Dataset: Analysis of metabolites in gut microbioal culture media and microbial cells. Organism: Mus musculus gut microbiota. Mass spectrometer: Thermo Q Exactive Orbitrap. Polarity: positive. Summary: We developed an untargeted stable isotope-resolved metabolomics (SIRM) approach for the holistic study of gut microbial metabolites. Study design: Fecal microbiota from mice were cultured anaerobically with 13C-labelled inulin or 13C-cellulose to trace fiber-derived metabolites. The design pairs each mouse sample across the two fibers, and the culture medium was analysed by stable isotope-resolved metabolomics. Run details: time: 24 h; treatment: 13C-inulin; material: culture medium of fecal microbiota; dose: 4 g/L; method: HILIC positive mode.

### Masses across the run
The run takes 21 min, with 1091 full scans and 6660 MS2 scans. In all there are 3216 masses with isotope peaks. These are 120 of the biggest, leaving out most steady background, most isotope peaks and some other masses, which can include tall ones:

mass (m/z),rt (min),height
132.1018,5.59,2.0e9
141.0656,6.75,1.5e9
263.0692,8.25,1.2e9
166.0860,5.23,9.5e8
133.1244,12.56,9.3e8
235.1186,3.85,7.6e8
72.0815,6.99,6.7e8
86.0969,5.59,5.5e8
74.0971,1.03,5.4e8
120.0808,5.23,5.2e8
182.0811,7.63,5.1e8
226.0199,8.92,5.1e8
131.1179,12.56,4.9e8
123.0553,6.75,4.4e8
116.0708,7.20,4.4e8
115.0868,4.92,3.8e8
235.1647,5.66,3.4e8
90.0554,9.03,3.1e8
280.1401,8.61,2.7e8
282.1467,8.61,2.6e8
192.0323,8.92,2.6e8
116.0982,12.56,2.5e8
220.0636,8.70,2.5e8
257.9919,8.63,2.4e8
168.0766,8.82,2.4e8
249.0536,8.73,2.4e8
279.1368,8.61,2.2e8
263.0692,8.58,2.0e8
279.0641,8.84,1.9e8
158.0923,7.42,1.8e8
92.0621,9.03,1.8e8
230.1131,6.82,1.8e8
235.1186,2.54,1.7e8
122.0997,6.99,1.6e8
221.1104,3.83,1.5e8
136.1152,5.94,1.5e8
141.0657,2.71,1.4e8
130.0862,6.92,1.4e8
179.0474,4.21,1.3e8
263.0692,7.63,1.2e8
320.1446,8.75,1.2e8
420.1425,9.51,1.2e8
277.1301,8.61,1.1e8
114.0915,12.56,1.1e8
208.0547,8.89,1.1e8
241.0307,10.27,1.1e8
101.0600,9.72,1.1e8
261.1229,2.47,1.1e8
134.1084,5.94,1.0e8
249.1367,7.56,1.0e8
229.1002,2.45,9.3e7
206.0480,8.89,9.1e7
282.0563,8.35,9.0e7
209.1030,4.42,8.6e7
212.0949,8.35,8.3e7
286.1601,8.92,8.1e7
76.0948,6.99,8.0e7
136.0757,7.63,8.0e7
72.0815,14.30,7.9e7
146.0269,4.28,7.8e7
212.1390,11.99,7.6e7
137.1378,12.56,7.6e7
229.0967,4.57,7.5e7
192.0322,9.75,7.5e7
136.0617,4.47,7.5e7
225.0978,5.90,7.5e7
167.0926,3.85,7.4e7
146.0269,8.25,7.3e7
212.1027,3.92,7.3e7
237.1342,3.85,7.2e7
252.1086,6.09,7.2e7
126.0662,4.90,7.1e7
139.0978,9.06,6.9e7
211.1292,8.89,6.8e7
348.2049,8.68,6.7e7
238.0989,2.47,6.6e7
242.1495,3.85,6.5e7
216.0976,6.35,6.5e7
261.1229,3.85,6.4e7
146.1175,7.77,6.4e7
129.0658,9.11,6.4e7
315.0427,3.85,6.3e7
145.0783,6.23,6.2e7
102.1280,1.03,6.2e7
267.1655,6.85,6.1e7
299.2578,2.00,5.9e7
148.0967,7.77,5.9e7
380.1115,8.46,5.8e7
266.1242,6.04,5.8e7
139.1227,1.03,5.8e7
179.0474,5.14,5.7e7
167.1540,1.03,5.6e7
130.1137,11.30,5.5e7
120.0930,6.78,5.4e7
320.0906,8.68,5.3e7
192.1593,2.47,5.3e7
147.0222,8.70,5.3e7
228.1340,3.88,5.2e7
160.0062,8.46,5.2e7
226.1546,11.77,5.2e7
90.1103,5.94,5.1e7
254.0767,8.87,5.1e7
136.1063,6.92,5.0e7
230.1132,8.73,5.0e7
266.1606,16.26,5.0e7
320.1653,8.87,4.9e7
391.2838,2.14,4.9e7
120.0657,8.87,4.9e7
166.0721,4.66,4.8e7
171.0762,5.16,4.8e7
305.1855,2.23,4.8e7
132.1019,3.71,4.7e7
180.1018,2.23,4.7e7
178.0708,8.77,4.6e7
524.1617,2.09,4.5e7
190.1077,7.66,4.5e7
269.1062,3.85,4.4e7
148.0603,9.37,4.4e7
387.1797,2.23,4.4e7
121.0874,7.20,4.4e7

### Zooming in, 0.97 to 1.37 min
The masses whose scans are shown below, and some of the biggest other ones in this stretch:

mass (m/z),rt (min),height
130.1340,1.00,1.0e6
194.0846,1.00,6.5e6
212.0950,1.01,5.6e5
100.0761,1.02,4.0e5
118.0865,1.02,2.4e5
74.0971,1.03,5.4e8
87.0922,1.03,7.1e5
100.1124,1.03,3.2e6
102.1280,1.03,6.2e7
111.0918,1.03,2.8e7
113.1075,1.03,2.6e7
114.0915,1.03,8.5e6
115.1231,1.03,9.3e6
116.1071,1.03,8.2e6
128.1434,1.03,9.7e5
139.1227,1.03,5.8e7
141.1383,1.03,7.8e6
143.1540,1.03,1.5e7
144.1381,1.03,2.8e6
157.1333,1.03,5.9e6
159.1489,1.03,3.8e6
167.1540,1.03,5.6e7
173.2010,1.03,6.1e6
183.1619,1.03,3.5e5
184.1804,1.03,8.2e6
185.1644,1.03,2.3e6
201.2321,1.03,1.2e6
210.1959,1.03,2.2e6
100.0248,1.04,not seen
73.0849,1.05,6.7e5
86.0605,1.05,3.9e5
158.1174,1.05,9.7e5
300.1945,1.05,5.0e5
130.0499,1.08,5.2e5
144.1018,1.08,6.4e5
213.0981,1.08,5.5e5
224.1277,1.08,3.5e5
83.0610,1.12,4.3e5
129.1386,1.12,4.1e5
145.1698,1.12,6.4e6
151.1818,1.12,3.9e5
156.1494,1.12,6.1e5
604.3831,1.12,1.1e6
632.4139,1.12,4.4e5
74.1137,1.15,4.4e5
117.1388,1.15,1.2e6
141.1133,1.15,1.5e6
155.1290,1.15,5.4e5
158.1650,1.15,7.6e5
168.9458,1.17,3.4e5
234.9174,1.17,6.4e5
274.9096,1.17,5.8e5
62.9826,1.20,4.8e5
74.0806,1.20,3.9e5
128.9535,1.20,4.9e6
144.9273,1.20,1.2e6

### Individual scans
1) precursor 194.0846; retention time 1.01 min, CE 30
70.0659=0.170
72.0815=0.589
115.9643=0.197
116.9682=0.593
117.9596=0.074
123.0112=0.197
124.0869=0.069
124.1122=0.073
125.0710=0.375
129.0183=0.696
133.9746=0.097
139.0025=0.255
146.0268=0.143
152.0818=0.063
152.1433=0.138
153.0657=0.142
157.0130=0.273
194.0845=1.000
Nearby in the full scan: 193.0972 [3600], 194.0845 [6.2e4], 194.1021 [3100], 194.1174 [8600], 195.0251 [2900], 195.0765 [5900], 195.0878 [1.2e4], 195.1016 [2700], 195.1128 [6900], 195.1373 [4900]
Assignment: Tentative composition C7H16NO3S+. This scan alone may not settle the call.

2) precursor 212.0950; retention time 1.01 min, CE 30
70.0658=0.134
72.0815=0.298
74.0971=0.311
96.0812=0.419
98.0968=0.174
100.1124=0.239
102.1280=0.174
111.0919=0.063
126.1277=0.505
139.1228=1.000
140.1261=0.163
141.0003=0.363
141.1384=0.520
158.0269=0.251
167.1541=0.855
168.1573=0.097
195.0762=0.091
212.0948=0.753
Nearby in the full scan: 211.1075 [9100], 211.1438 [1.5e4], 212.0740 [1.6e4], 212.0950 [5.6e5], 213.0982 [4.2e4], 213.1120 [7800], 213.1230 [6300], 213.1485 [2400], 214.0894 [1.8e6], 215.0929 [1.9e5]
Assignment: Tentative composition C7H18NO4S+. This scan alone may not settle the call.

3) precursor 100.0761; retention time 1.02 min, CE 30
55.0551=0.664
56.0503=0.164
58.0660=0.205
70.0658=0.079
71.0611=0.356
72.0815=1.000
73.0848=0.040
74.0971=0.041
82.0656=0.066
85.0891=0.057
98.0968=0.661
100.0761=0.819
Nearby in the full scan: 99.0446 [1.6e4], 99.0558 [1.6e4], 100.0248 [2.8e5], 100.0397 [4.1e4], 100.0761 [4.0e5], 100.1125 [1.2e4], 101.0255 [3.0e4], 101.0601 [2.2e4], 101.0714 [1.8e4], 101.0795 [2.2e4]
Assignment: Composition C5H10NO+; not identified further.
Peaks: 55.0551 = C4H7+ (CH3NO lost); 56.0503 = C3H6N+ (C2H4O lost); 58.0660 = C3H8N+ (C2H2O lost); 70.0658 = C4H8N+ (CH2O lost); 72.0815 = C4H10N+ (CO lost); 82.0656 = C5H8N+ (H2O lost); 100.0761 = precursor

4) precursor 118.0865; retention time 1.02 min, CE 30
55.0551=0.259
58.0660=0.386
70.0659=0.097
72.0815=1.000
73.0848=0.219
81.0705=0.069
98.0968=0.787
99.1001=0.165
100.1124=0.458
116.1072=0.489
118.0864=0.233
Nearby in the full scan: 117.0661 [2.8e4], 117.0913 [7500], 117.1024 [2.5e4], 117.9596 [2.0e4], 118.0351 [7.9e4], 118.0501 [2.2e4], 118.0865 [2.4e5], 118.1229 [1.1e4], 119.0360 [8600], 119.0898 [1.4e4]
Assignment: Composition C5H12NO2+; not identified further.

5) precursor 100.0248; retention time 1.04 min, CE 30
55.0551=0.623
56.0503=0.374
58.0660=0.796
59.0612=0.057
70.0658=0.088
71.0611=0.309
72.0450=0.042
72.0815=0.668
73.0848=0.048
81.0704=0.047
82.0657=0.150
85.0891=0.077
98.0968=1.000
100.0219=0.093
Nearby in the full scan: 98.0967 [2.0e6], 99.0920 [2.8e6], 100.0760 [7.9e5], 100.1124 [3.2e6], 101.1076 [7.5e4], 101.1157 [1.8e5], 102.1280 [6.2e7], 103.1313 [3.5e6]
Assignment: No confident match or formula. The spectrum may be mixed.

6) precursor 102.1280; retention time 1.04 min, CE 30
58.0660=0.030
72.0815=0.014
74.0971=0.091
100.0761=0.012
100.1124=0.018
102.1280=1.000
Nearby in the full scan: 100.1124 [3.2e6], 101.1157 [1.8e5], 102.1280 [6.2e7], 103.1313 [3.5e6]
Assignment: Likely formula C6H15N ([M+H]+, ion C6H16N+). Class: Organonitrogen compounds.
Peaks: 58.0660 = C3H8N+ (C3H8 lost); 72.0815 = C4H10N+ (C2H6 lost); 74.0971 = C4H12N+ (C2H4 lost); 102.1280 = precursor
Possible structures for C6H15N [M+H]+ (probability): Triethylamine, CCN(CC)CC 43%; hexylamine, CCCCCCN 18%; methanidyl(pentan-2-yl)azanium, [CH2-][NH2+]C(C)CCC 4%; none of these 35%

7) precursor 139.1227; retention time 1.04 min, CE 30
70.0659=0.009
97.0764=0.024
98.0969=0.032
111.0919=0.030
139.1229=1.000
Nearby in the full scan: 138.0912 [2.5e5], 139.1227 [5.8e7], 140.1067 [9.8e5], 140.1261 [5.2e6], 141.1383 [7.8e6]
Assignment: Composition C8H15N2+; not identified further.
Peaks: 70.0659 = C4H8N+ (C4H7N lost); 97.0764 = C5H9N2+ (C3H6 lost); 98.0969 = C6H12N+ (C2H3N lost); 111.0919 = C6H11N2+ (C2H4 lost); 139.1229 = precursor

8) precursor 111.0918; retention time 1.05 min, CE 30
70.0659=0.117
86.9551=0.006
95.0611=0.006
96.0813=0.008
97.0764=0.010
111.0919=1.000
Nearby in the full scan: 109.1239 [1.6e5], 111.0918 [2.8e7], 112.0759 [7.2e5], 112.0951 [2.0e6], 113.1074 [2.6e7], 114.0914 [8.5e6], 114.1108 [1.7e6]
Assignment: Elutes with scan 7, which has this ion among its fragments, so it may be a piece formed before the scan. Going by this scan only: Composition C6H11N2+; not identified further.
Peaks: 70.0659 = C4H8N+ (C2H3N lost); 95.0611 = C5H7N2+ (CH4 lost); 97.0764 = C5H9N2+ (CH2 lost); 111.0919 = precursor

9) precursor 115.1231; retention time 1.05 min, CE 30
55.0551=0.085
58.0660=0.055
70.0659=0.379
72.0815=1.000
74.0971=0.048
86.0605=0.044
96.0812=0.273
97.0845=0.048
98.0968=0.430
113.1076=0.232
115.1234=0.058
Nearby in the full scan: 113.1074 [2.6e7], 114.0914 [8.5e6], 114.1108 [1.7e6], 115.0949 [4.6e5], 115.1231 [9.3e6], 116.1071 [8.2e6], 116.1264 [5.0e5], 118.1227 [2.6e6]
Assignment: Likely formula C6H14N2 ([M+H]+, ion C6H15N2+).
Peaks: 55.0551 = C4H7+ (C2H8N2 lost); 58.0660 = C3H8N+ (C3H7N lost); 70.0659 = C4H8N+ (C2H7N lost); 72.0815 = C4H10N+ (C2H5N lost); 74.0971 = C4H12N+ (C2H3N lost); 98.0968 = C6H12N+ (NH3 lost); 115.1234 = precursor

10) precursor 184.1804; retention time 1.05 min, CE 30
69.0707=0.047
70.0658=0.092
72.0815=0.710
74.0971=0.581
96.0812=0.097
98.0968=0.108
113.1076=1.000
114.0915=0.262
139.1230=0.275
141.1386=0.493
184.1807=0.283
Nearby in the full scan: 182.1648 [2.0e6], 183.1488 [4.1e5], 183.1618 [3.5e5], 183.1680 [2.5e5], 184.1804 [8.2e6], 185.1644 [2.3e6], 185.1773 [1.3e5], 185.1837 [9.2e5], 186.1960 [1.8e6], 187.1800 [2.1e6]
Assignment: Likely formula C10H21N3 ([M+H]+, ion C10H22N3+).
Peaks: 69.0707 = C5H9+; 70.0658 = C4H8N+; 72.0815 = C4H10N+; 74.0971 = C4H12N+; 96.0812 = C6H10N+ (C4H12N2 lost); 98.0968 = C6H12N+ (C4H10N2 lost); 113.1076 = C6H13N2+ (C4H9N lost); 139.1230 = C8H15N2+ (C2H7N lost); 141.1386 = C8H17N2+ (C2H5N lost); 184.1807 = precursor

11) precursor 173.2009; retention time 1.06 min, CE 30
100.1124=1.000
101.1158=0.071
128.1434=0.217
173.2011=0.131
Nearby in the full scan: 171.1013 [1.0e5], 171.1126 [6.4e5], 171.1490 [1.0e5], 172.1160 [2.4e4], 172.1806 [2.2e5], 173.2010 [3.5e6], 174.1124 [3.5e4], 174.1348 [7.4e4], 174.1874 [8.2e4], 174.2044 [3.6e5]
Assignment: Likely formula C10H24N2 ([M+H]+, ion C10H25N2+). Class: Organonitrogen compounds.
Peaks: 100.1124 = C6H14N+ (C4H11N lost); 128.1434 = C8H18N+ (C2H7N lost); 173.2011 = precursor
Possible structures for C10H24N2 [M+H]+ (probability): 1-N,1-N,3-N-triethylbutane-1,3-diamine, CCNC(C)CCN(CC)CC 14%; none of these 86%

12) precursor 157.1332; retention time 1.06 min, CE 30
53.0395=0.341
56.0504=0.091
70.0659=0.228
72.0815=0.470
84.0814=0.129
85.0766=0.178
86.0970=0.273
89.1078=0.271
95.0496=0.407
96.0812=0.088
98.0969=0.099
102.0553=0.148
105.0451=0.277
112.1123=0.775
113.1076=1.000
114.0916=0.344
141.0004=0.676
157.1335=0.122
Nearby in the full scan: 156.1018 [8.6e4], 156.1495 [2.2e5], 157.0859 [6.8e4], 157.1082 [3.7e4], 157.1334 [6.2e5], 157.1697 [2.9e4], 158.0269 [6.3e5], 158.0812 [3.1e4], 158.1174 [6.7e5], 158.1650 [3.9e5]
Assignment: Likely formula C8H16N2O ([M+H]+, ion C8H17N2O+).
Peaks: 53.0395 = C4H5+; 56.0504 = C3H6N+; 70.0659 = C4H8N+ (C4H9NO lost); 72.0815 = C4H10N+ (C4H7NO lost); 84.0814 = C5H10N+ (C3H7NO lost); 85.0766 = C4H9N2+ (C4H8O lost); 86.0970 = C5H12N+ (C3H5NO lost); 89.1078 = C4H13N2+ (C4H4O lost); 96.0812 = C6H10N+ (C2H7NO lost); 98.0969 = C6H12N+ (C2H5NO lost); 112.1123 = C7H14N+ (CH3NO lost); 113.1076 = C6H13N2+ (C2H4O lost); 114.0916 = C6H12NO+ (C2H5N lost); 157.1335 = precursor

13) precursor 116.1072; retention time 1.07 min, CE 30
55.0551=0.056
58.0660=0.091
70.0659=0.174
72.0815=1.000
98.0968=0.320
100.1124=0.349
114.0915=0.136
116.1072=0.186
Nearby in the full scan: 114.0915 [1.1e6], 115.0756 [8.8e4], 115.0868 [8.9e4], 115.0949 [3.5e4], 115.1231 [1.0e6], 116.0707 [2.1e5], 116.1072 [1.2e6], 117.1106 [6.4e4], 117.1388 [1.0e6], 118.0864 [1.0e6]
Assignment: Composition C6H14NO+; not identified further.
Peaks: 55.0551 = C4H7+ (C2H7NO lost); 58.0660 = C3H8N+ (C3H6O lost); 70.0659 = C4H8N+ (C2H6O lost); 72.0815 = C4H10N+ (C2H4O lost); 98.0968 = C6H12N+ (H2O lost); 116.1072 = precursor

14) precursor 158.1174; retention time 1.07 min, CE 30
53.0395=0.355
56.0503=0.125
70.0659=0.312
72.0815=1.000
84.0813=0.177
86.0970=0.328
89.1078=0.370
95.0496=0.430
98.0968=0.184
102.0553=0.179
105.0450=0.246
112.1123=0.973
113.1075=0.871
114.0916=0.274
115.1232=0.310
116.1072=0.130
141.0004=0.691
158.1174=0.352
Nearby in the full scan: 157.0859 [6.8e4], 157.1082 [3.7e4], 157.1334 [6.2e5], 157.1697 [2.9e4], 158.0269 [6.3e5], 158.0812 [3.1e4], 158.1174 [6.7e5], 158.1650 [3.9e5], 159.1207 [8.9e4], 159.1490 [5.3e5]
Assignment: Likely formula C8H15NO2 ([M+H]+, ion C8H16NO2+). The spectrum may be mixed.
Peaks: 53.0395 = C4H5+; 56.0503 = C3H6N+; 70.0659 = C4H8N+ (C4H8O2 lost); 72.0815 = C4H10N+ (C4H6O2 lost); 84.0813 = C5H10N+ (C3H6O2 lost); 86.0970 = C5H12N+ (C3H4O2 lost); 95.0496 = C6H7O+; 98.0968 = C6H12N+ (C2H4O2 lost); 102.0553 = C4H8NO2+ (C4H8 lost); 112.1123 = C7H14N+ (CH2O2 lost); 114.0916 = C6H12NO+ (C2H4O lost); 116.1072 = C6H14NO+ (C2H2O lost); 158.1174 = precursor

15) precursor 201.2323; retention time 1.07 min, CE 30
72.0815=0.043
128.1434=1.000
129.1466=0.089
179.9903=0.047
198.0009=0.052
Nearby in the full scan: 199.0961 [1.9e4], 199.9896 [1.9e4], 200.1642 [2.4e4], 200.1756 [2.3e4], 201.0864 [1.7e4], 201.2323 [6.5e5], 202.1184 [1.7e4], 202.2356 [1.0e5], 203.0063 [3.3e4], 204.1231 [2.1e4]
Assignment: Likely formula C12H28N2 ([M+H]+, ion C12H29N2+).
Peaks: 72.0815 = C4H10N+; 128.1434 = C8H18N+ (C4H11N lost)
Possible structures for C12H28N2 [M+H]+ (probability): N,N,N',N'-tetraethylbutane-1,4-diamine, CCN(CC)CCCCN(CC)CC 41%; none of these 59%

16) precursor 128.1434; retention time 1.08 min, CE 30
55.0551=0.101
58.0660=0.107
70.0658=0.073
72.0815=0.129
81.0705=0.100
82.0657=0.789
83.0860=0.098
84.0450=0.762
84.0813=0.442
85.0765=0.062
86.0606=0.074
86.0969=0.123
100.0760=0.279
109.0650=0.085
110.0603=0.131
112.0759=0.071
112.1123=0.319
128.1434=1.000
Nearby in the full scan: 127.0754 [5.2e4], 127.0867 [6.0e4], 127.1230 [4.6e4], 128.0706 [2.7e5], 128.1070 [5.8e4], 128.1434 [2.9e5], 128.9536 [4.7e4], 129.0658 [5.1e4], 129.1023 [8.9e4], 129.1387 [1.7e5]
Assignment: Appears at about the same time as scan 11, which has this ion among its fragments, so it may be a piece formed before the scan. Without that clue: Likely formula C8H17N ([M+H]+, ion C8H18N+). The spectrum may be mixed.

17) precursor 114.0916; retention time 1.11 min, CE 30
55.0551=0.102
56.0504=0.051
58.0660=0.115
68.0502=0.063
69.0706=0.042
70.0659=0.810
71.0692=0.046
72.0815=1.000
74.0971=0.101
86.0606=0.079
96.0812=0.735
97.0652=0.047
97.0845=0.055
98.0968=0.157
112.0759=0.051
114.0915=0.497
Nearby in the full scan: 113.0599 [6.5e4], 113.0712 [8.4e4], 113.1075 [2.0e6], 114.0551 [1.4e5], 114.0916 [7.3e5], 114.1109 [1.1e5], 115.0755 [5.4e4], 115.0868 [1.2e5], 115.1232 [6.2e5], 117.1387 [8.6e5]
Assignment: Composition C6H12NO+; not identified further.
Peaks: 55.0551 = C4H7+ (C2H5NO lost); 56.0504 = C3H6N+ (C3H6O lost); 58.0660 = C3H8N+ (C3H4O lost); 68.0502 = C4H6N+ (C2H6O lost); 69.0706 = C5H9+ (CH3NO lost); 70.0659 = C4H8N+ (C2H4O lost); 72.0815 = C4H10N+ (C2H2O lost); 86.0606 = C4H8NO+ (C2H4 lost); 96.0812 = C6H10N+ (H2O lost); 97.0652 = C6H9O+ (NH3 lost); 114.0915 = precursor

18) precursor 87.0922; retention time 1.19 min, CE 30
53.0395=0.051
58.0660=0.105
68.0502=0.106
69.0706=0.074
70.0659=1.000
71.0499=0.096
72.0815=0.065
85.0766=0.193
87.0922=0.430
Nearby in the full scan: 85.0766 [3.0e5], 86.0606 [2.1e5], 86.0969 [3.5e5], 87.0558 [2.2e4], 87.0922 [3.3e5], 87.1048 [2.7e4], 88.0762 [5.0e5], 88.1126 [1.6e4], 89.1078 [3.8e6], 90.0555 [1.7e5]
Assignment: Precursor loses NH3 to 70.0659. Low-mass fragments fit 85.0766 C4H9N2+, 72.0815 C4H10N+, 70.0659 C4H8N+. Possible markers: 70.0659 (proline immonium).

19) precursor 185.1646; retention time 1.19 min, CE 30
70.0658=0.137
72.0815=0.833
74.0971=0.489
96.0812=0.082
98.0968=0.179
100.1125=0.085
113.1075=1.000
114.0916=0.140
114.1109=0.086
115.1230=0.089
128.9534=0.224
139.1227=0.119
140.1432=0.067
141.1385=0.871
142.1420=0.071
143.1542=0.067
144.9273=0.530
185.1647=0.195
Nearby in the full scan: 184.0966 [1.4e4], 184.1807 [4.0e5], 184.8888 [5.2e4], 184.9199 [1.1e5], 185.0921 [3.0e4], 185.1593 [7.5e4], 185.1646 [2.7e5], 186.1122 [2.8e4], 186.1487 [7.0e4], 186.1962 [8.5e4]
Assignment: Composition C10H21N2O+; not identified further.
Peaks: 70.0658 = C4H8N+; 72.0815 = C4H10N+; 74.0971 = C4H12N+; 96.0812 = C6H10N+ (C4H11NO lost); 98.0968 = C6H12N+ (C4H9NO lost); 100.1125 = C6H14N+ (C4H7NO lost); 113.1075 = C6H13N2+ (C4H8O lost); 114.0916 = C6H12NO+ (C4H9N lost); 115.1230 = C6H15N2+ (C4H6O lost); 139.1227 = C8H15N2+ (C2H6O lost); 140.1432 = C9H18N+ (CH3NO lost); 141.1385 = C8H17N2+ (C2H4O lost); 143.1542 = C8H19N2+ (C2H2O lost); 185.1647 = precursor

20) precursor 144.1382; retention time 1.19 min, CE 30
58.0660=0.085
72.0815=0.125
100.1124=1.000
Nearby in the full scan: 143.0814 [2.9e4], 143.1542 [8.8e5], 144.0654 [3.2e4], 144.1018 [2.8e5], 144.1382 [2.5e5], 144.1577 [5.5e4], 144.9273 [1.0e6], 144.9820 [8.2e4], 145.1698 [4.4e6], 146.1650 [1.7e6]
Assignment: Likely formula C8H17NO ([M+H]+, ion C8H18NO+).
Peaks: 58.0660 = C3H8N+ (C5H10O lost); 72.0815 = C4H10N+ (C4H8O lost); 100.1124 = C6H14N+ (C2H4O lost)
Possible structures for C8H17NO [M+H]+ (probability): 3-(diethylamino)butan-2-one, CCN(CC)C(C)C(C)=O 12%; 2-ethenoxy-N,N-diethylethanamine, C=COCCN(CC)CC 3%; none of these 85%

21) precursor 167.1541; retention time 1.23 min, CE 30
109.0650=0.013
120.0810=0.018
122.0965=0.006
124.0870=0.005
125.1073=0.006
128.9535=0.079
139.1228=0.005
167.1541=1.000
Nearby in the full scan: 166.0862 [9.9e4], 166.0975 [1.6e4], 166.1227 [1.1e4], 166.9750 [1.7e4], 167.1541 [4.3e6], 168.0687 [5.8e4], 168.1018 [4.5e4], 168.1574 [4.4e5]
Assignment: Composition C10H19N2+; not identified further. This scan alone may not settle the call.

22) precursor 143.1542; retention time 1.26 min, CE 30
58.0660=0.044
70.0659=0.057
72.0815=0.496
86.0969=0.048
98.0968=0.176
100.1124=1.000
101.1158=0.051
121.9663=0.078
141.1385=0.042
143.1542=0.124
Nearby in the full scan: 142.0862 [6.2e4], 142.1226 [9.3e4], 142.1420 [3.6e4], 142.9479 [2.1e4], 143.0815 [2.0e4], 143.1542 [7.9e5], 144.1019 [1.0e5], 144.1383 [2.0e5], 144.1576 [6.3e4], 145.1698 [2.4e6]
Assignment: Likely formula C8H18N2 ([M+H]+, ion C8H19N2+).
Peaks: 58.0660 = C3H8N+ (C5H11N lost); 70.0659 = C4H8N+ (C4H11N lost); 72.0815 = C4H10N+ (C4H9N lost); 86.0969 = C5H12N+ (C3H7N lost); 98.0968 = C6H12N+ (C2H7N lost); 100.1124 = C6H14N+ (C2H5N lost); 143.1542 = precursor

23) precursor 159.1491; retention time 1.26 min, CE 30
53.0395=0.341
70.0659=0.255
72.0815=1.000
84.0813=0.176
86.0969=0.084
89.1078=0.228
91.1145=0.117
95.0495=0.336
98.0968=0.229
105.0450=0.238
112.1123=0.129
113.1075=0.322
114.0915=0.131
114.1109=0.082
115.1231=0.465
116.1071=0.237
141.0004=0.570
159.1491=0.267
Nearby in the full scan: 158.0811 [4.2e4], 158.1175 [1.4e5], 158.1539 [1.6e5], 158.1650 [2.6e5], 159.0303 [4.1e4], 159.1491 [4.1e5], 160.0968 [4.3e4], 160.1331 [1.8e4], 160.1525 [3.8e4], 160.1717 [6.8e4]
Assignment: Likely formula C8H18N2O ([M+H]+, ion C8H19N2O+).
Peaks: 53.0395 = C4H5+; 70.0659 = C4H8N+ (C4H11NO lost); 72.0815 = C4H10N+ (C4H9NO lost); 84.0813 = C5H10N+ (C3H9NO lost); 86.0969 = C5H12N+ (C3H7NO lost); 89.1078 = C4H13N2+ (C4H6O lost); 98.0968 = C6H12N+ (C2H7NO lost); 112.1123 = C7H14N+ (CH5NO lost); 113.1075 = C6H13N2+ (C2H6O lost); 114.0915 = C6H12NO+ (C2H7N lost); 115.1231 = C6H15N2+ (C2H4O lost); 116.1071 = C6H14NO+ (C2H5N lost); 159.1491 = precursor

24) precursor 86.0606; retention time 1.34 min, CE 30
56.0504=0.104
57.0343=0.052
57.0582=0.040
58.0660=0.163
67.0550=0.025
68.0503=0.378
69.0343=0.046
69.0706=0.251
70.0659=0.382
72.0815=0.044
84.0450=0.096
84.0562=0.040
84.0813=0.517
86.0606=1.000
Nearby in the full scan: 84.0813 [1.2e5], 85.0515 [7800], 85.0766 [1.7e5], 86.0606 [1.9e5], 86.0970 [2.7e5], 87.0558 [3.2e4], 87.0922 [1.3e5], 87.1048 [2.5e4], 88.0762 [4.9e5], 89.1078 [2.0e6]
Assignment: Precursor loses H2O to 68.0503, CO to 58.0660. Low-mass fragments fit 84.0450 C4H6NO+. Possible markers: 84.0450 (glutamate or glutamine fragment). The spectrum may be mixed.

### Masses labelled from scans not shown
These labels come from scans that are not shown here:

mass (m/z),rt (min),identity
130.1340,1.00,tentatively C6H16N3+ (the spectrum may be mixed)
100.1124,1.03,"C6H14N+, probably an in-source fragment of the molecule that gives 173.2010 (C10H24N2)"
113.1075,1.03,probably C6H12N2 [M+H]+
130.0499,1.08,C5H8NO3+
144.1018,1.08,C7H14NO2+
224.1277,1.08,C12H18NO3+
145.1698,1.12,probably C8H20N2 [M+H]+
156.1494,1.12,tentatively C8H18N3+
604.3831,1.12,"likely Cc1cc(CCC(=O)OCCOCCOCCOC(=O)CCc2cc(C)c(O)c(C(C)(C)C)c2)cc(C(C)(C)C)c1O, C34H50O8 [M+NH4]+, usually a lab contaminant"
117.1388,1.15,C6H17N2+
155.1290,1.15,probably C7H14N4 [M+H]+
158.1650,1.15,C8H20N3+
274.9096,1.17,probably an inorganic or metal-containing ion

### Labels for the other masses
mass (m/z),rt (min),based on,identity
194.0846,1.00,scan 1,tentatively C7H16NO3S+
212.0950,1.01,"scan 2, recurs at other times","tentatively C7H18NO4S+ (perhaps background, or a peak's tail)"
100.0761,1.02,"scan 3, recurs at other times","C5H10NO+ (perhaps background, or a peak's tail)"
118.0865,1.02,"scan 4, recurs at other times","probably C5H12NO2+ (perhaps background, or a peak's tail)"
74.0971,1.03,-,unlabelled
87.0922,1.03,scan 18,unlabelled
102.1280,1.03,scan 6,probably C6H15N [M+H]+
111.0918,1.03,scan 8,C6H11N2+
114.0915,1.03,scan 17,C6H12NO+
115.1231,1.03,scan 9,probably C6H14N2 [M+H]+
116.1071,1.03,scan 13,C6H14NO+
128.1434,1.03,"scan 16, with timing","C8H18N+, probably an in-source fragment of the molecule that gives 173.2010 (C10H24N2)"
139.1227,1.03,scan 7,C8H15N2+
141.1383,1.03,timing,probably an in-source fragment of the molecule that gives 184.1804 (C10H21N3)
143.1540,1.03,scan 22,probably C8H18N2 [M+H]+
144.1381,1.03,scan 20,probably C8H17NO [M+H]+
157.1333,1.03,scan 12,probably C8H16N2O [M+H]+
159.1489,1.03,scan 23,probably C8H18N2O [M+H]+
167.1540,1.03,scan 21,probably C10H19N2+
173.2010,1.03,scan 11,probably C10H24N2 [M+H]+
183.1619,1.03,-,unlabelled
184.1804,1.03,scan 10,probably C10H21N3 [M+H]+
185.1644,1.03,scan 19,C10H21N2O+
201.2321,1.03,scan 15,probably C12H28N2 [M+H]+
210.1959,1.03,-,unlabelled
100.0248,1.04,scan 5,unlabelled
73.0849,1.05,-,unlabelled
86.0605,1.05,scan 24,unlabelled
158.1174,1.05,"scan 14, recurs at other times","probably C8H15NO2 [M+H]+ (the spectrum may be mixed) (perhaps background, or a peak's tail)"
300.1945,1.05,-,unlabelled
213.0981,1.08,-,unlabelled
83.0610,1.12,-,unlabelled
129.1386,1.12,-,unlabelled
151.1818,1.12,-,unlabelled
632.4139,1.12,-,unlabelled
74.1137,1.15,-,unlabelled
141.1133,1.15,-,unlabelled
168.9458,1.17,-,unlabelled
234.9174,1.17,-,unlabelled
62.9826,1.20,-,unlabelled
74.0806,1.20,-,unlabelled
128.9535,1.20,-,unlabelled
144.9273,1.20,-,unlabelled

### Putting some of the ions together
- At 1.03 min, 2 masses probably come from one molecule, C10H21N3: 184.1804 [M+H]+ and 141.1383 fragment.
- At 1.03 min, 3 masses probably come from one molecule, C10H24N2: 173.2010 [M+H]+, 100.1124 fragment and 128.1434 fragment.